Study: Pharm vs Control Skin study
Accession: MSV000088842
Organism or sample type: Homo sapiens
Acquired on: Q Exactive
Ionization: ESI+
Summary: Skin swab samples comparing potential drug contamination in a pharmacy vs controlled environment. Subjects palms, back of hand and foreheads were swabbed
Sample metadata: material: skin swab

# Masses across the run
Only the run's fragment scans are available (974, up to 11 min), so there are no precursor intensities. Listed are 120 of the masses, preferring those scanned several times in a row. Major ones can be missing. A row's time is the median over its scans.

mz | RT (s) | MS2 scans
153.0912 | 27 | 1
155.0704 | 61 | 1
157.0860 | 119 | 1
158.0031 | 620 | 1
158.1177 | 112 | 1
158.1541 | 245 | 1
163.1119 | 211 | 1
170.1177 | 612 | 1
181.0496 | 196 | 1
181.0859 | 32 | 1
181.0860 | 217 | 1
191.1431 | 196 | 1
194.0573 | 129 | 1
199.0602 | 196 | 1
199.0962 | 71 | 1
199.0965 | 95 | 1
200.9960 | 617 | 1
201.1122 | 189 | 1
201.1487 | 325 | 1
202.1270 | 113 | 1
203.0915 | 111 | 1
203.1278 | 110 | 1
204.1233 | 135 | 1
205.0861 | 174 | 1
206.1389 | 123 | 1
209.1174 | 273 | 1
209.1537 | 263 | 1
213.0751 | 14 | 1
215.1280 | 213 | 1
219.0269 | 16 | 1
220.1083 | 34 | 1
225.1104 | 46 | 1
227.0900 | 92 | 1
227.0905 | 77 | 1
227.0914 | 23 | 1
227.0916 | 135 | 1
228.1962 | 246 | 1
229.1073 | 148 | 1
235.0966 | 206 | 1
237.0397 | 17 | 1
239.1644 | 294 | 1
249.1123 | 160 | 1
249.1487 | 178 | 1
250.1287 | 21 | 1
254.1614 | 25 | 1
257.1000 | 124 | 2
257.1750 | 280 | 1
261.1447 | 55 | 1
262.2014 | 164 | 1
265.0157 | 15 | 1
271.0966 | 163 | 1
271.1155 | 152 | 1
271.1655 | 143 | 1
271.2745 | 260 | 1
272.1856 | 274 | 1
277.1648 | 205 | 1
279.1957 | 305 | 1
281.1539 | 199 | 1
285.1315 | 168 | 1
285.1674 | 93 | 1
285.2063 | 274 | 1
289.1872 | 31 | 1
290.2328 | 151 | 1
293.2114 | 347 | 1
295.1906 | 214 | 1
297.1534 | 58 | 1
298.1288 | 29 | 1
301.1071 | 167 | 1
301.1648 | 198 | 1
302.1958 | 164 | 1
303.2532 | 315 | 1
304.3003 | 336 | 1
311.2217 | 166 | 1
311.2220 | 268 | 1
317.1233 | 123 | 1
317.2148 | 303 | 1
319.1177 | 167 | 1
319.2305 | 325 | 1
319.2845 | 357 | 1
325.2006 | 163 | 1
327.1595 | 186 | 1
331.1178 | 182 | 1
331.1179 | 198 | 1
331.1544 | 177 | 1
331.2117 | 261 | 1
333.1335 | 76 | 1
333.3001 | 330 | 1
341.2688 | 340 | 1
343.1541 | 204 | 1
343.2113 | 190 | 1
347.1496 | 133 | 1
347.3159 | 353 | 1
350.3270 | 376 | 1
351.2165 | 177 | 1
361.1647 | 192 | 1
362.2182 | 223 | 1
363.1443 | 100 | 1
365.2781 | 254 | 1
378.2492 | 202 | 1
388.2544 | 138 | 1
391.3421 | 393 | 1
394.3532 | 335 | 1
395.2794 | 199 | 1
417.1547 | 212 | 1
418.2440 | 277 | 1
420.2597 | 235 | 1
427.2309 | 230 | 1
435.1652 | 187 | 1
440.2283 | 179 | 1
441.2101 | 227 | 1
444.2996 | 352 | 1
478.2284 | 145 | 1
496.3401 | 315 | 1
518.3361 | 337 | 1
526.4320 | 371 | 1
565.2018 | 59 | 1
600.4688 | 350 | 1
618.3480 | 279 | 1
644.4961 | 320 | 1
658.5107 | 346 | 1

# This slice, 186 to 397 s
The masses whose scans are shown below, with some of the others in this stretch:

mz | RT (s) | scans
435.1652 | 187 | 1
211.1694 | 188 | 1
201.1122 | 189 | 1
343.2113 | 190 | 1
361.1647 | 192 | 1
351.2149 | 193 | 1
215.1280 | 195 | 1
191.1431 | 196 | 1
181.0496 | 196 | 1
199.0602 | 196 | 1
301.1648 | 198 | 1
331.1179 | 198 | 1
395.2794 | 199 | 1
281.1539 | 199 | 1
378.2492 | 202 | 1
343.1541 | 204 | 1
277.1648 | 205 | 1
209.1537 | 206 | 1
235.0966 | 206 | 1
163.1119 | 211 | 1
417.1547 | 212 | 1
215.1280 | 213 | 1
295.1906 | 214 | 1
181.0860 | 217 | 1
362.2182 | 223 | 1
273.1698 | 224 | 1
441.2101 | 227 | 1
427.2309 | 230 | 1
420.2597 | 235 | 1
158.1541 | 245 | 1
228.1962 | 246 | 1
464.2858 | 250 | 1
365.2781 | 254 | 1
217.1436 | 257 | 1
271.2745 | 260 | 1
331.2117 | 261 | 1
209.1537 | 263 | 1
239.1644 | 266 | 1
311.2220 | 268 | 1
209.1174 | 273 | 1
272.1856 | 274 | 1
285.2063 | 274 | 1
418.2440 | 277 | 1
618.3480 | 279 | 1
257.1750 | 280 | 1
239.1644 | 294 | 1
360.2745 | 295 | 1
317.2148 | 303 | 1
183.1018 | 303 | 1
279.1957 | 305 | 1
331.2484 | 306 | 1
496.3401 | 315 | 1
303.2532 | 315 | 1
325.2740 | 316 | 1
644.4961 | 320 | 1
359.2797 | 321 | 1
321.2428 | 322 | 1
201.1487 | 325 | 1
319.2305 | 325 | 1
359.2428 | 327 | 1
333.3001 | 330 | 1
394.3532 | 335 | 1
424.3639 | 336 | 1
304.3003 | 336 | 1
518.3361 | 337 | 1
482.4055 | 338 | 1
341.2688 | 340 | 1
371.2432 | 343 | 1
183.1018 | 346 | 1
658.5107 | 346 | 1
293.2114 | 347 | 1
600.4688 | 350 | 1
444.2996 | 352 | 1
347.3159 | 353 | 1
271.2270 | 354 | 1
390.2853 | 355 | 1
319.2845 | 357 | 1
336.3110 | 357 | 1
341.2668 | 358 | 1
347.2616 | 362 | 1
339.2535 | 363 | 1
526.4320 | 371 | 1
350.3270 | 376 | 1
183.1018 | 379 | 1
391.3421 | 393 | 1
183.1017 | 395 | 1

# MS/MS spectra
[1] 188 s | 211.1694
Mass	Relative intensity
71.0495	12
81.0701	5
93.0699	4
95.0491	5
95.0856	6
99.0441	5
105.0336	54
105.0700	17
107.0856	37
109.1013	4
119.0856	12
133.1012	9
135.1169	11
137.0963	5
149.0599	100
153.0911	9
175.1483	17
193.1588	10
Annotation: C13H23O2+; most likely C13H22O2 as [M+H]+. No structure assigned.

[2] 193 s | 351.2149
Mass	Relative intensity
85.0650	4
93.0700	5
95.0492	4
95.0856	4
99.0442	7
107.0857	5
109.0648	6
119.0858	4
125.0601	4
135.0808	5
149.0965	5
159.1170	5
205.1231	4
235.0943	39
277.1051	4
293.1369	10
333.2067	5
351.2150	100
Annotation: Tentative composition C18H32NaO5+.
Peaks: m/z 85.0650 C5H9O+; m/z 93.0700 C7H9+; m/z 95.0492 C6H7O+; m/z 95.0856 C7H11+; m/z 99.0442 C5H7O2+; m/z 107.0857 C8H11+; m/z 109.0648 C7H9O+; m/z 119.0858 C9H11+; m/z 125.0601 C7H9O2+; m/z 135.0808 C9H11O+; m/z 149.0965 C10H13O+; m/z 159.1170 C12H15+; m/z 235.0943 C11H16NaO4+; m/z 293.1369 C14H22NaO5+; m/z 351.2150 C18H32NaO5+ precursor

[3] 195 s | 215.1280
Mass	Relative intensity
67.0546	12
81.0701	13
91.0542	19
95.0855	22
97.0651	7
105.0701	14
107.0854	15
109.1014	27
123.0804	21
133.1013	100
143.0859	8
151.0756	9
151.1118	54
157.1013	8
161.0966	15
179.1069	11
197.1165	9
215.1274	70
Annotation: A weak lead: FA 11:2;O2, C11H18O4, [M+H]+.
Peaks: m/z 67.0546 C5H7+; m/z 81.0701 C6H9+; m/z 91.0542 C7H7+; m/z 95.0855 C7H11+; m/z 97.0651 C6H9O+; m/z 105.0701 C8H9+; m/z 107.0854 C8H11+; m/z 109.1014 C8H13+; m/z 133.1013 C10H13+; m/z 143.0859 C11H11+; m/z 151.0756 C9H11O2+; m/z 151.1118 C10H15O+; m/z 161.0966 C11H13O+; m/z 179.1069 C11H15O2+; m/z 197.1165 C11H17O3+; m/z 215.1274 C11H19O4+ precursor

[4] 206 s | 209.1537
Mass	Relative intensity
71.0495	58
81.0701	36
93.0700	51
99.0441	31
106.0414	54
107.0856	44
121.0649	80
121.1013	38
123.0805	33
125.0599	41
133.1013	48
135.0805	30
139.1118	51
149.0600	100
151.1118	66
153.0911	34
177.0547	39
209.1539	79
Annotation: C13H21O2+; most likely C13H20O2 as [M+H]+. No structure assigned.
Peaks: m/z 71.0495 C4H7O+; m/z 81.0701 C6H9+; m/z 93.0700 C7H9+; m/z 99.0441 C5H7O2+; m/z 106.0414 C7H6O+•; m/z 107.0856 C8H11+; m/z 121.0649 C8H9O+; m/z 121.1013 C9H13+; m/z 125.0599 C7H9O2+; m/z 133.1013 C10H13+; m/z 135.0805 C9H11O+; m/z 139.1118 C9H15O+; m/z 151.1118 C10H15O+; m/z 153.0911 C9H13O2+; m/z 209.1539 C13H21O2+ precursor

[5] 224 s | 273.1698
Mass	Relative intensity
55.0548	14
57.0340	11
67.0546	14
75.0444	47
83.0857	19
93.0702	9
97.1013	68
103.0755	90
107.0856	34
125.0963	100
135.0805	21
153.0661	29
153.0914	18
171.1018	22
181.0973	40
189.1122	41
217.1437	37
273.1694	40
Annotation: C14H25O5+; most likely C14H24O5 as [M+H]+. No structure assigned. A better scan would help confirm this.
Peaks: m/z 55.0548 C4H7+; m/z 57.0340 C3H5O+; m/z 67.0546 C5H7+; m/z 75.0444 C3H7O2+; m/z 83.0857 C6H11+; m/z 93.0702 C7H9+; m/z 97.1013 C7H13+; m/z 103.0755 C5H11O2+; m/z 107.0856 C8H11+; m/z 125.0963 C8H13O+; m/z 135.0805 C9H11O+; m/z 153.0914 C9H13O2+; m/z 171.1018 C9H15O3+; m/z 189.1122 C9H17O4+; m/z 217.1437 C11H21O4+; m/z 273.1694 C14H25O5+ precursor

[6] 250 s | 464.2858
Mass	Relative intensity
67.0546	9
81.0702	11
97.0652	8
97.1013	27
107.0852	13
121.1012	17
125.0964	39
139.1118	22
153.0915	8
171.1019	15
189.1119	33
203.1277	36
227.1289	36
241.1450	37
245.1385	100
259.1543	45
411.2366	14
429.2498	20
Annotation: Tentative composition C22H42NO9+.
Peaks: m/z 67.0546 C5H7+; m/z 81.0702 C6H9+; m/z 97.0652 C6H9O+; m/z 97.1013 C7H13+; m/z 107.0852 C8H11+; m/z 121.1012 C9H13+; m/z 125.0964 C8H13O+; m/z 139.1118 C9H15O+; m/z 153.0915 C9H13O2+; m/z 171.1019 C9H15O3+; m/z 189.1119 C9H17O4+; m/z 203.1277 C10H19O4+; m/z 227.1289 C12H19O4+; m/z 245.1385 C12H21O5+; m/z 259.1543 C13H23O5+; m/z 429.2498 C22H37O8+

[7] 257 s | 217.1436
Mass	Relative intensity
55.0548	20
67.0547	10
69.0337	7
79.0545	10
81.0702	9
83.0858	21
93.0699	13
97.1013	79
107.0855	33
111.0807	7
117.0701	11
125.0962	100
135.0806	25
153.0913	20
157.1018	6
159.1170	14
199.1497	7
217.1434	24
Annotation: Tentatively azelaic acid monoethyl ester, CCOC(=O)CCCCCCCC(=O)O or a related isomer (C11H20O4, [M+H]+).
Ranked candidates for C11H20O4 [M+H]+: 46% azelaic acid monoethyl ester, CCOC(=O)CCCCCCCC(=O)O; 3% Undecanedioic acid, O=C(O)CCCCCCCCCC(=O)O; 51% other
Peaks: m/z 55.0548 C4H7+; m/z 67.0547 C5H7+; m/z 69.0337 C4H5O+; m/z 79.0545 C6H7+; m/z 81.0702 C6H9+; m/z 83.0858 C6H11+; m/z 93.0699 C7H9+; m/z 97.1013 C7H13+; m/z 107.0855 C8H11+; m/z 111.0807 C7H11O+; m/z 117.0701 C9H9+; m/z 125.0962 C8H13O+; m/z 135.0806 C9H11O+; m/z 153.0913 C9H13O2+; m/z 217.1434 C11H21O4+ precursor

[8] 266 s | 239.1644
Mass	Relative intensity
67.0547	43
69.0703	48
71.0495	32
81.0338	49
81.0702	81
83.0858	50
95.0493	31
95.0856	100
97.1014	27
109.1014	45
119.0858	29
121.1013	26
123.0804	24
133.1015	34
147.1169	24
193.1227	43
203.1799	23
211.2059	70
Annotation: C14H23O3+; most likely C14H22O3 as [M+H]+. No structure assigned.
Ranked candidates for C14H22O3 [M+H]+: 13% CCOC(=O)CCCCCCCc1ccco1 (in silico); 3% methyl 9-(furan-2-yl)nonanoate, COC(=O)CCCCCCCCc1ccco1; 84% other
Peaks: m/z 67.0547 C5H7+; m/z 69.0703 C5H9+; m/z 71.0495 C4H7O+; m/z 81.0338 C5H5O+; m/z 81.0702 C6H9+; m/z 83.0858 C6H11+; m/z 95.0493 C6H7O+; m/z 95.0856 C7H11+; m/z 97.1014 C7H13+; m/z 109.1014 C8H13+; m/z 119.0858 C9H11+; m/z 121.1013 C9H13+; m/z 133.1015 C10H13+; m/z 147.1169 C11H15+; m/z 193.1227 C12H17O2+

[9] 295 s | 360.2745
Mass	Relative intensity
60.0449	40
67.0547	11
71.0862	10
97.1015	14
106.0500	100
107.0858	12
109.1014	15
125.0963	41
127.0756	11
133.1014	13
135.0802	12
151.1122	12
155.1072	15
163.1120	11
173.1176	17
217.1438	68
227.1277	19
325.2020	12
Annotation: C19H38NO5+; most likely C19H37NO5 as [M+H]+. No structure assigned. Likely class: Carboxylic acids and derivatives. A better scan would help confirm this.
Peaks: m/z 60.0449 C2H6NO+; m/z 67.0547 C5H7+; m/z 71.0862 C5H11+; m/z 97.1015 C7H13+; m/z 106.0500 C3H8NO3+; m/z 107.0858 C8H11+; m/z 109.1014 C8H13+; m/z 125.0963 C8H13O+; m/z 127.0756 C7H11O2+; m/z 133.1014 C10H13+; m/z 135.0802 C9H11O+; m/z 151.1122 C10H15O+; m/z 155.1072 C9H15O2+; m/z 163.1120 C11H15O+; m/z 173.1176 C9H17O3+; m/z 217.1438 C11H21O4+

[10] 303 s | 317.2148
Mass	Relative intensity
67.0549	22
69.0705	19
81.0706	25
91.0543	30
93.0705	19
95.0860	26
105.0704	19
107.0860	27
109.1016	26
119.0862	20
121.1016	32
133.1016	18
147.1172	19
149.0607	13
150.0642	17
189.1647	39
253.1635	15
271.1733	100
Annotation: Losses from the precursor: C2H6O to 271.1733. Fragments with one fitting formula: 109.1016 C8H13+, 107.0860 C8H11+, 105.0704 C8H9+, 95.0860 C7H11+, 91.0543 C7H7+.

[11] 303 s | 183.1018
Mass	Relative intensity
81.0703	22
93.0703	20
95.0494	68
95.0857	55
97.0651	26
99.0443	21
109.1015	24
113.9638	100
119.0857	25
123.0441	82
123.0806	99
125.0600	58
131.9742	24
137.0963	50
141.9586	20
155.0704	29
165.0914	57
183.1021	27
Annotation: C10H15O3+; most likely C10H14O3 as [M+H]+. No structure assigned.
Peaks: m/z 81.0703 C6H9+; m/z 93.0703 C7H9+; m/z 95.0494 C6H7O+; m/z 95.0857 C7H11+; m/z 97.0651 C6H9O+; m/z 99.0443 C5H7O2+; m/z 109.1015 C8H13+; m/z 119.0857 C9H11+; m/z 123.0441 C7H7O2+; m/z 125.0600 C7H9O2+; m/z 137.0963 C9H13O+; m/z 155.0704 C8H11O3+; m/z 165.0914 C10H13O2+; m/z 183.1021 C10H15O3+ precursor

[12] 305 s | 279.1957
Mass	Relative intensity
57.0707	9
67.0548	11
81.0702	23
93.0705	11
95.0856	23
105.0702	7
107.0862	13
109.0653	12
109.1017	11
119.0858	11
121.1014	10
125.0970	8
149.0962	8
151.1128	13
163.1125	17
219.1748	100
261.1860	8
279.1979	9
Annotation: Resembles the [M+H]+ spectrum of Sclareolide (CC1(C)CCCC2(C)C1CCC1(C)OC(=O)CC12, m/z 251.2006); the precursor differs by +CO. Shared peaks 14, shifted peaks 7. Ion C17H27O3+, neutral C17H26O3. The scaffold is a hypothesis.
Peaks: m/z 57.0707 C4H9+; m/z 67.0548 C5H7+; m/z 81.0702 C6H9+; m/z 93.0705 C7H9+; m/z 95.0856 C7H11+; m/z 107.0862 C8H11+; m/z 109.0653 C7H9O+; m/z 109.1017 C8H13+; m/z 119.0858 C9H11+; m/z 121.1014 C9H13+; m/z 125.0970 C8H13O+; m/z 149.0962 C10H13O+; m/z 151.1128 C10H15O+; m/z 163.1125 C11H15O+; m/z 219.1748 C15H23O+; m/z 261.1860 C17H25O2+; m/z 279.1979 C17H27O3+ precursor

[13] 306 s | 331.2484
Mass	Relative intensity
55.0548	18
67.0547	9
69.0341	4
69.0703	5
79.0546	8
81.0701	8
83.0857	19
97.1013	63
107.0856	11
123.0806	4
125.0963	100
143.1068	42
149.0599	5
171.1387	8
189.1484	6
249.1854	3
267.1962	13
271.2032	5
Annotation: C18H35O5+; most likely C18H34O5 as [M+H]+. No structure assigned. Likely class: Fatty Acyls.
Ranked candidates for C18H34O5 [M+H]+: 9% CCOC(=O)CCCCCCCOC(=O)CCCCCCCO (in silico); 3% O=C(O)CCCCCCCCCOC(=O)CCCCCCCO (in silico); 88% other
Peaks: m/z 55.0548 C4H7+; m/z 67.0547 C5H7+; m/z 69.0341 C4H5O+; m/z 69.0703 C5H9+; m/z 79.0546 C6H7+; m/z 81.0701 C6H9+; m/z 83.0857 C6H11+; m/z 97.1013 C7H13+; m/z 107.0856 C8H11+; m/z 125.0963 C8H13O+; m/z 143.1068 C8H15O2+; m/z 149.0599 C9H9O2+; m/z 171.1387 C10H19O2+; m/z 189.1484 C10H21O3+; m/z 267.1962 C16H27O3+

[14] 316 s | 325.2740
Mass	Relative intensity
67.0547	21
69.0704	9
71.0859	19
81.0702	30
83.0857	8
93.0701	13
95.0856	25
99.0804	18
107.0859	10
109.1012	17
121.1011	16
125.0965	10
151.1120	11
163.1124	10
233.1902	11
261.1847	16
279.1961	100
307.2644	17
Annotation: Composition C20H37O3+; not identified further.
Peaks: m/z 67.0547 C5H7+; m/z 69.0704 C5H9+; m/z 71.0859 C5H11+; m/z 81.0702 C6H9+; m/z 83.0857 C6H11+; m/z 93.0701 C7H9+; m/z 95.0856 C7H11+; m/z 99.0804 C6H11O+; m/z 107.0859 C8H11+; m/z 109.1012 C8H13+; m/z 121.1011 C9H13+; m/z 125.0965 C8H13O+; m/z 151.1120 C10H15O+; m/z 163.1124 C11H15O+; m/z 307.2644 C20H35O2+

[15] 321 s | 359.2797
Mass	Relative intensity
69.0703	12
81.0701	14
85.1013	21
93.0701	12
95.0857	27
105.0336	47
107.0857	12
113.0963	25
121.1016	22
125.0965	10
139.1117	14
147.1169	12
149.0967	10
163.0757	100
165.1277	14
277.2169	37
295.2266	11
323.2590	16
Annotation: C20H39O5+; most likely C20H38O5 as [M+H]+. No structure assigned.
Peaks: m/z 69.0703 C5H9+; m/z 81.0701 C6H9+; m/z 85.1013 C6H13+; m/z 93.0701 C7H9+; m/z 95.0857 C7H11+; m/z 105.0336 C7H5O+; m/z 107.0857 C8H11+; m/z 113.0963 C7H13O+; m/z 121.1016 C9H13+; m/z 125.0965 C8H13O+; m/z 139.1117 C9H15O+; m/z 147.1169 C11H15+; m/z 149.0967 C10H13O+; m/z 163.0757 C10H11O2+; m/z 165.1277 C11H17O+; m/z 277.2169 C18H29O2+; m/z 295.2266 C18H31O3+; m/z 323.2590 C20H35O3+

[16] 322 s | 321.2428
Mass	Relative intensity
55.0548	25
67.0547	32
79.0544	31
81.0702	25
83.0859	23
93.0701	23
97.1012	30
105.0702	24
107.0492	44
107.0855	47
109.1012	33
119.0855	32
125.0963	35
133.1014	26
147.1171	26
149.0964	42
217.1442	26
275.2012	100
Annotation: Composition C20H33O3+; not identified further.
Peaks: m/z 55.0548 C4H7+; m/z 67.0547 C5H7+; m/z 79.0544 C6H7+; m/z 81.0702 C6H9+; m/z 83.0859 C6H11+; m/z 93.0701 C7H9+; m/z 97.1012 C7H13+; m/z 105.0702 C8H9+; m/z 107.0492 C7H7O+; m/z 107.0855 C8H11+; m/z 109.1012 C8H13+; m/z 119.0855 C9H11+; m/z 125.0963 C8H13O+; m/z 133.1014 C10H13+; m/z 147.1171 C11H15+; m/z 149.0964 C10H13O+; m/z 275.2012 C18H27O2+

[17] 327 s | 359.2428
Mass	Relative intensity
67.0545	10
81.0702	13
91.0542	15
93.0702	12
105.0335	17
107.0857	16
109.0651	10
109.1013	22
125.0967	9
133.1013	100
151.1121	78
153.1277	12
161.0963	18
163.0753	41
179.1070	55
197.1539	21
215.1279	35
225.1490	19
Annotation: Ranked ion formulas (unconfirmed): C19H35O6+ 0.88. The first would be C19H34O6 as [M+H]+. If C19H35O6+: assigned ions: 225.1490 C13H21O3+, 215.1279 C11H19O4+, 197.1539 C12H21O2+, 179.1070 C11H15O2+, 163.0753 C10H11O2+, 161.0963 C11H13O+, 153.1277 C10H17O+, 151.1121 C10H15O+, 133.1013 C10H13+, 125.0967 C8H13O+, 109.1013 C8H13+, 109.0651 C7H9O+, 107.0857 C8H11+, 105.0335 C7H5O+, 93.0702 C7H9+, 91.0542 C7H7+, 81.0702 C6H9+, 67.0545 C5H7+.

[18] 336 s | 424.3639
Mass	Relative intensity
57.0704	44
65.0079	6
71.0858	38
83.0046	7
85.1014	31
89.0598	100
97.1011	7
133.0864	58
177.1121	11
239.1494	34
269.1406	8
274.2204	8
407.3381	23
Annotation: Tentatively Laureth-5, CCCCCCCCCCCCOCCOCCOCCOCCOCCO or a related isomer (C22H46O6, [M+NH4]+).
Peaks: m/z 57.0704 C4H9+; m/z 71.0858 C5H11+; m/z 85.1014 C6H13+; m/z 97.1011 C7H13+; m/z 239.1494 C10H23O6+; m/z 407.3381 C22H47O6+

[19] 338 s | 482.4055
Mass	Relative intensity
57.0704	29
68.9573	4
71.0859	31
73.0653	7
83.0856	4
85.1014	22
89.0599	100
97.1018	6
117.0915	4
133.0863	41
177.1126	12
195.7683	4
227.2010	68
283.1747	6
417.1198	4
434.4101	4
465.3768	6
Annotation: C25H56NO7+; most likely C25H52O7 as [M+NH4]+. No structure assigned. Likely class: Organooxygen compounds. A better scan would help confirm this.
Ranked candidates for C25H52O7 [M+NH4]+: 39% CCCCCCCCCCCCCOCCOCCOCCOCCOCCOCCO; 6% CC(C)CCCCCCCCCCOCCOCCOCCOCCOCCOCCO; 55% other
Peaks: m/z 57.0704 C4H9+; m/z 71.0859 C5H11+; m/z 73.0653 C4H9O+; m/z 83.0856 C6H11+; m/z 85.1014 C6H13+; m/z 97.1018 C7H13+; m/z 117.0915 C6H13O2+; m/z 227.2010 C14H27O2+; m/z 283.1747 C12H27O7+

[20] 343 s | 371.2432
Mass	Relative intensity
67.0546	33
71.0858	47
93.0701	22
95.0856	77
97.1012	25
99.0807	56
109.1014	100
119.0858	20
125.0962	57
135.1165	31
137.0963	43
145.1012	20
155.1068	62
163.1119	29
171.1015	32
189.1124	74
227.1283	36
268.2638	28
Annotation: C20H35O6+; most likely C20H34O6 as [M+H]+. No structure assigned.
Peaks: m/z 67.0546 C5H7+; m/z 71.0858 C5H11+; m/z 93.0701 C7H9+; m/z 95.0856 C7H11+; m/z 97.1012 C7H13+; m/z 99.0807 C6H11O+; m/z 109.1014 C8H13+; m/z 119.0858 C9H11+; m/z 125.0962 C8H13O+; m/z 135.1165 C10H15+; m/z 137.0963 C9H13O+; m/z 145.1012 C11H13+; m/z 155.1068 C9H15O2+; m/z 163.1119 C11H15O+; m/z 171.1015 C9H15O3+; m/z 189.1124 C9H17O4+; m/z 227.1283 C12H19O4+

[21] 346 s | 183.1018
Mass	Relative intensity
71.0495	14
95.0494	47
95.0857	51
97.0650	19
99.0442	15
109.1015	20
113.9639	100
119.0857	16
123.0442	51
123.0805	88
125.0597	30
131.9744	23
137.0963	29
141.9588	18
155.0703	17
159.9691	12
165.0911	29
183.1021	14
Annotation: C10H15O3+; most likely C10H14O3 as [M+H]+. No structure assigned.
Peaks: m/z 71.0495 C4H7O+; m/z 95.0494 C6H7O+; m/z 95.0857 C7H11+; m/z 97.0650 C6H9O+; m/z 99.0442 C5H7O2+; m/z 109.1015 C8H13+; m/z 119.0857 C9H11+; m/z 123.0442 C7H7O2+; m/z 125.0597 C7H9O2+; m/z 137.0963 C9H13O+; m/z 155.0703 C8H11O3+; m/z 165.0911 C10H13O2+; m/z 183.1021 C10H15O3+ precursor

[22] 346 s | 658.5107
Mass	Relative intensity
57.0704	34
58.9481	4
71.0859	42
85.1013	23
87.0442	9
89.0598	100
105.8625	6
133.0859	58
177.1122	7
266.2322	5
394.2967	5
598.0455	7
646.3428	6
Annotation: Tentatively C13-Alcohol-10-ethoxylate, CCCCCCCCCCCCCOCCOCCOCCOCCOCCOCCOCCOCCOCCOCCO or a related isomer (C33H68O11, [M+NH4]+). Likely class: Organooxygen compounds.
Ranked candidates for C33H68O11 [M+NH4]+: 38% C13-Alcohol-10-ethoxylate, CCCCCCCCCCCCCOCCOCCOCCOCCOCCOCCOCCOCCOCCOCCO; 4% CC(C)CCCCCCCCCCOCCOCCOCCOCCOCCOCCOCCOCCOCCOCCO; 58% other
Peaks: m/z 57.0704 C4H9+; m/z 71.0859 C5H11+; m/z 85.1013 C6H13+; m/z 87.0442 C4H7O2+; m/z 89.0598 C4H9O2+; m/z 133.0859 C6H13O3+; m/z 177.1122 C8H17O4+

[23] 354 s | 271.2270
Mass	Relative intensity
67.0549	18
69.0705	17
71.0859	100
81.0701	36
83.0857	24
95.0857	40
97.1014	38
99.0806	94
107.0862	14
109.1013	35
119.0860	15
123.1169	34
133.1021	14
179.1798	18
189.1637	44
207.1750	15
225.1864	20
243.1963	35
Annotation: C16H31O3+; most likely C16H30O3 as [M+H]+. No structure assigned. Likely class: Fatty Acyls.
Ranked candidates for C16H30O3 [M+H]+: 49% ethyl 9-oxotetradecanoate, CCCCCC(=O)CCCCCCCC(=O)OCC; 51% other
Peaks: m/z 67.0549 C5H7+; m/z 69.0705 C5H9+; m/z 71.0859 C5H11+; m/z 81.0701 C6H9+; m/z 83.0857 C6H11+; m/z 95.0857 C7H11+; m/z 97.1014 C7H13+; m/z 99.0806 C6H11O+; m/z 107.0862 C8H11+; m/z 109.1013 C8H13+; m/z 119.0860 C9H11+; m/z 123.1169 C9H15+; m/z 133.1021 C10H13+; m/z 179.1798 C13H23+; m/z 189.1637 C14H21+; m/z 207.1750 C14H23O+; m/z 243.1963 C14H27O3+

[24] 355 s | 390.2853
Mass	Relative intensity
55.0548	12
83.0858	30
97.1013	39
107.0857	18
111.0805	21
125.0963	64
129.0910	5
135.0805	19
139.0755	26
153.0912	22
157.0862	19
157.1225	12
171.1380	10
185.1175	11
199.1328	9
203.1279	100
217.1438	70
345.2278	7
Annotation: C20H40NO6+; most likely C20H36O6 as [M+NH4]+. No structure assigned.
Peaks: m/z 55.0548 C4H7+; m/z 83.0858 C6H11+; m/z 97.1013 C7H13+; m/z 107.0857 C8H11+; m/z 111.0805 C7H11O+; m/z 125.0963 C8H13O+; m/z 129.0910 C7H13O2+; m/z 135.0805 C9H11O+; m/z 139.0755 C8H11O2+; m/z 153.0912 C9H13O2+; m/z 157.0862 C8H13O3+; m/z 157.1225 C9H17O2+; m/z 171.1380 C10H19O2+; m/z 185.1175 C10H17O3+; m/z 199.1328 C11H19O3+; m/z 203.1279 C10H19O4+; m/z 217.1438 C11H21O4+; m/z 345.2278 C18H33O6+

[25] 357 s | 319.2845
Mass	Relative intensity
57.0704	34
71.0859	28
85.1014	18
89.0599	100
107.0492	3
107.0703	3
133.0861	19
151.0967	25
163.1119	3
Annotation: Neutral formula C18H38O4 ([M+H]+); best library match Triethylene Glycol Monododecyl Ether, SMILES CCCCCCCCCCCCOCCOCCOCCO. Branching and double-bond position are not determined by this spectrum.
Peaks: m/z 57.0704 C4H9+; m/z 71.0859 C5H11+; m/z 85.1014 C6H13+; m/z 107.0703 C4H11O3+; m/z 151.0967 C6H15O4+

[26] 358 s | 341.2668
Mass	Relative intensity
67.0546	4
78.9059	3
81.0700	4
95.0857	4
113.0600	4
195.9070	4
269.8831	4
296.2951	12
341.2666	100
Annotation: Comes out with scan 25, and the two masses fit one molecule, C18H38O4, as [M+H]+ there and [M+Na]+ here. That would make the ion C18H38NaO4+.

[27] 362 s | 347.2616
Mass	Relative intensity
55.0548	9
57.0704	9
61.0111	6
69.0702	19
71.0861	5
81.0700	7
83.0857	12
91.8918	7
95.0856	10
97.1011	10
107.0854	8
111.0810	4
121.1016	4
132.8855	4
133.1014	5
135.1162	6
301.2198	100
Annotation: Losses from the precursor: C2H6O to 301.2198. Fragments with one fitting formula: 107.0854 C8H11+, 97.1011 C7H13+, 95.0856 C7H11+, 83.0857 C6H11+, 81.0700 C6H9+, 69.0702 C5H9+, 57.0704 C4H9+. Ranked ion formulas (unconfirmed): C19H39O3S+ 0.48.

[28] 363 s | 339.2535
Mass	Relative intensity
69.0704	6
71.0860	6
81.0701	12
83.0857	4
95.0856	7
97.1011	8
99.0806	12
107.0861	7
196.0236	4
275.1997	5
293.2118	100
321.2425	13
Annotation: Composition C20H35O4+; not identified further. Likely class: Fatty Acyls.
Peaks: m/z 69.0704 C5H9+; m/z 71.0860 C5H11+; m/z 81.0701 C6H9+; m/z 83.0857 C6H11+; m/z 95.0856 C7H11+; m/z 97.1011 C7H13+; m/z 99.0806 C6H11O+; m/z 107.0861 C8H11+; m/z 293.2118 C18H29O3+; m/z 321.2425 C20H33O3+

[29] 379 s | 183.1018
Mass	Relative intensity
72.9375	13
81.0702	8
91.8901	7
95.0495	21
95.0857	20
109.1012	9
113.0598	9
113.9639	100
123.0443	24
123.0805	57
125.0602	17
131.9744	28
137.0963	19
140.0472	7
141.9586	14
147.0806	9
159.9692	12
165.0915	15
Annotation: C10H15O3+; most likely C10H14O3 as [M+H]+. No structure assigned.
Peaks: m/z 81.0702 C6H9+; m/z 95.0495 C6H7O+; m/z 95.0857 C7H11+; m/z 109.1012 C8H13+; m/z 113.0598 C6H9O2+; m/z 123.0443 C7H7O2+; m/z 125.0602 C7H9O2+; m/z 137.0963 C9H13O+; m/z 147.0806 C10H11O+; m/z 165.0915 C10H13O2+

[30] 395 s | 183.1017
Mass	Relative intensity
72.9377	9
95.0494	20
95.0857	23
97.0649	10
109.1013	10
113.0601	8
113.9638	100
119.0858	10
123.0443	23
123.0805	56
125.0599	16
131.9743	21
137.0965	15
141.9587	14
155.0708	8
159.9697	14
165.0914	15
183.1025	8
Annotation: C10H15O3+; most likely C10H14O3 as [M+H]+. No structure assigned.
Peaks: m/z 95.0494 C6H7O+; m/z 95.0857 C7H11+; m/z 97.0649 C6H9O+; m/z 109.1013 C8H13+; m/z 113.0601 C6H9O2+; m/z 119.0858 C9H11+; m/z 123.0443 C7H7O2+; m/z 125.0599 C7H9O2+; m/z 137.0965 C9H13O+; m/z 155.0708 C8H11O3+; m/z 165.0914 C10H13O2+; m/z 183.1025 C10H15O3+ precursor

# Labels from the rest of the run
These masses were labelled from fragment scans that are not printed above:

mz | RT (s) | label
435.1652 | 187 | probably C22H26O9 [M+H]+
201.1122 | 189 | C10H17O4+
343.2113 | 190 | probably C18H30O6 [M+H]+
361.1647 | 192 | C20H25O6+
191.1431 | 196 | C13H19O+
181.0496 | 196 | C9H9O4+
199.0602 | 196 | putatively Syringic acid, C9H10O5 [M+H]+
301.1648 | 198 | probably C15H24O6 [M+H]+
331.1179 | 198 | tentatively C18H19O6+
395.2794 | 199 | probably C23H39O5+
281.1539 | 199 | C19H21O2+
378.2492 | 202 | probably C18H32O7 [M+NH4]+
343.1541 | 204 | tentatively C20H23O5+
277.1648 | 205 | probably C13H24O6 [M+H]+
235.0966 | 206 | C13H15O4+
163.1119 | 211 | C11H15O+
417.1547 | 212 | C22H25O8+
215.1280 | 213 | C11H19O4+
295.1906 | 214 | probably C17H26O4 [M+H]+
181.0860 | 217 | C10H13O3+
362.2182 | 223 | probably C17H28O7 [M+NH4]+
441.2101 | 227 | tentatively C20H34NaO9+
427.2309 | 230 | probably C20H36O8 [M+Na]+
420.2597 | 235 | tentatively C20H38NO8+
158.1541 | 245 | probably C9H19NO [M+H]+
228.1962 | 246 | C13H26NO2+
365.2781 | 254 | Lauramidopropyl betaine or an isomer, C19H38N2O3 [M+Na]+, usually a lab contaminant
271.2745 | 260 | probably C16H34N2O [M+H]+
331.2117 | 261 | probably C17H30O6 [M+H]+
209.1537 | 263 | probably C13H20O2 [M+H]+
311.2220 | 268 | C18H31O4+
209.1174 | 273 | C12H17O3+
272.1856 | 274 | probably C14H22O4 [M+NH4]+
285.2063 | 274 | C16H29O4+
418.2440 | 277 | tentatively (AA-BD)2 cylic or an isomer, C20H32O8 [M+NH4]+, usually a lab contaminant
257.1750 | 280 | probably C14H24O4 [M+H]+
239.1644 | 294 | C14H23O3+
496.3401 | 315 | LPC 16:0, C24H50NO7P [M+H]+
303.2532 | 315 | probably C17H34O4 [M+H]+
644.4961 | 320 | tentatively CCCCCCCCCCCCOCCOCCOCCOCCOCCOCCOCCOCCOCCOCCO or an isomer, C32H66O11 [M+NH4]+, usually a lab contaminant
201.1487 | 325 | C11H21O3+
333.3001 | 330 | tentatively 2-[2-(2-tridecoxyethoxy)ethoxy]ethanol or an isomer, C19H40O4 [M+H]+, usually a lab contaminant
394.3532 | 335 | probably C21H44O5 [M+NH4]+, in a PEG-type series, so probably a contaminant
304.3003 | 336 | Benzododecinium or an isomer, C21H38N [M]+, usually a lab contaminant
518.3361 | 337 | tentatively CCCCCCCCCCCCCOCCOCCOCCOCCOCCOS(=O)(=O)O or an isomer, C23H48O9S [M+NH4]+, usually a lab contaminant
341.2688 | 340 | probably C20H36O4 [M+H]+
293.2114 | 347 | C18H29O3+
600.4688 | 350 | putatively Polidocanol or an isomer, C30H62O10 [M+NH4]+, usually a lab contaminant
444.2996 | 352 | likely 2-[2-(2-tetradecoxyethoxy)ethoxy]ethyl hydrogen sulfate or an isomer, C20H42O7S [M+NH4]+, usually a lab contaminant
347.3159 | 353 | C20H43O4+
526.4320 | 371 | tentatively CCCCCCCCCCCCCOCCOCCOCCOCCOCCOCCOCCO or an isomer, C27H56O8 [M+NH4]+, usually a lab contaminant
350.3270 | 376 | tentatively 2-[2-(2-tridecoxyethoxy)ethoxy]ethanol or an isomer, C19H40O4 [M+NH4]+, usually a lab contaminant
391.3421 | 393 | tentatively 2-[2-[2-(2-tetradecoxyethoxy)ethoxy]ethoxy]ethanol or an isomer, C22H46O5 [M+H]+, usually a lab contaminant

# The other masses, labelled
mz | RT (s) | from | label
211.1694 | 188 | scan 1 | probably C13H22O2 [M+H]+
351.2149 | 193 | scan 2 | tentatively C18H32NaO5+
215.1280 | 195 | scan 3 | tentatively FA 11:2;O2, C11H18O4 [M+H]+
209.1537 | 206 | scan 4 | probably C13H20O2 [M+H]+
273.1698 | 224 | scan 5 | probably C14H24O5 [M+H]+
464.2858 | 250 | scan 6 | tentatively C22H42NO9+
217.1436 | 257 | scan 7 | tentatively azelaic acid monoethyl ester or an isomer, C11H20O4 [M+H]+
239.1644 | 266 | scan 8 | probably C14H22O3 [M+H]+
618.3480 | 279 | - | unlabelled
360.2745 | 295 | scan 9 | probably C19H37NO5 [M+H]+
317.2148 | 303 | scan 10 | unlabelled
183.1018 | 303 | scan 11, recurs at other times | probably C10H14O3 [M+H]+ (perhaps background, or a peak's tail)
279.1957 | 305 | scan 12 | probably C17H26O3 [M+H]+
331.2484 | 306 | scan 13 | probably C18H34O5 [M+H]+
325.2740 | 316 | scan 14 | C20H37O3+
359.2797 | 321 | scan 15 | probably C20H38O5 [M+H]+
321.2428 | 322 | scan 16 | C20H33O3+
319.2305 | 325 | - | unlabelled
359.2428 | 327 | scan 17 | unlabelled
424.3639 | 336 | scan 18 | tentatively Laureth-5 or an isomer, C22H46O6 [M+NH4]+, usually a lab contaminant
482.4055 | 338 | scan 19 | probably C25H52O7 [M+NH4]+, in a PEG-type series, so probably a contaminant
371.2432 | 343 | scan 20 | probably C20H34O6 [M+H]+
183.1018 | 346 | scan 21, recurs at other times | probably C10H14O3 [M+H]+ (perhaps background, or a peak's tail)
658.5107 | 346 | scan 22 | tentatively C13-Alcohol-10-ethoxylate or an isomer, C33H68O11 [M+NH4]+, usually a lab contaminant
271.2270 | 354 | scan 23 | probably C16H30O3 [M+H]+
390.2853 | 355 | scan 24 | probably C20H36O6 [M+NH4]+
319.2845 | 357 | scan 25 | putatively Triethylene Glycol Monododecyl Ether or an isomer, C18H38O4 [M+H]+, usually a lab contaminant
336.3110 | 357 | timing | probably [M+NH4]+ of the molecule that gives 319.2845 (putatively Triethylene Glycol Monododecyl Ether or an isomer), usually a lab contaminant
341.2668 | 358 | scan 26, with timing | probably [M+Na]+ of the molecule that gives 319.2845 (putatively Triethylene Glycol Monododecyl Ether or an isomer), usually a lab contaminant
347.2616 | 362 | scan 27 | unlabelled
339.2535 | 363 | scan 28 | C20H35O4+
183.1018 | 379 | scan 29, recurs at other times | probably C10H14O3 [M+H]+ (perhaps background, or a peak's tail)
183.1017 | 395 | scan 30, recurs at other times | probably C10H14O3 [M+H]+ (perhaps background, or a peak's tail)

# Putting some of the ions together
- At 357 s, 3 masses probably come from one molecule, putatively Triethylene Glycol Monododecyl Ether or an isomer (C18H38O4), usually a lab contaminant: 319.2845 [M+H]+, 341.2668 [M+Na]+ and 336.3110 [M+NH4]+.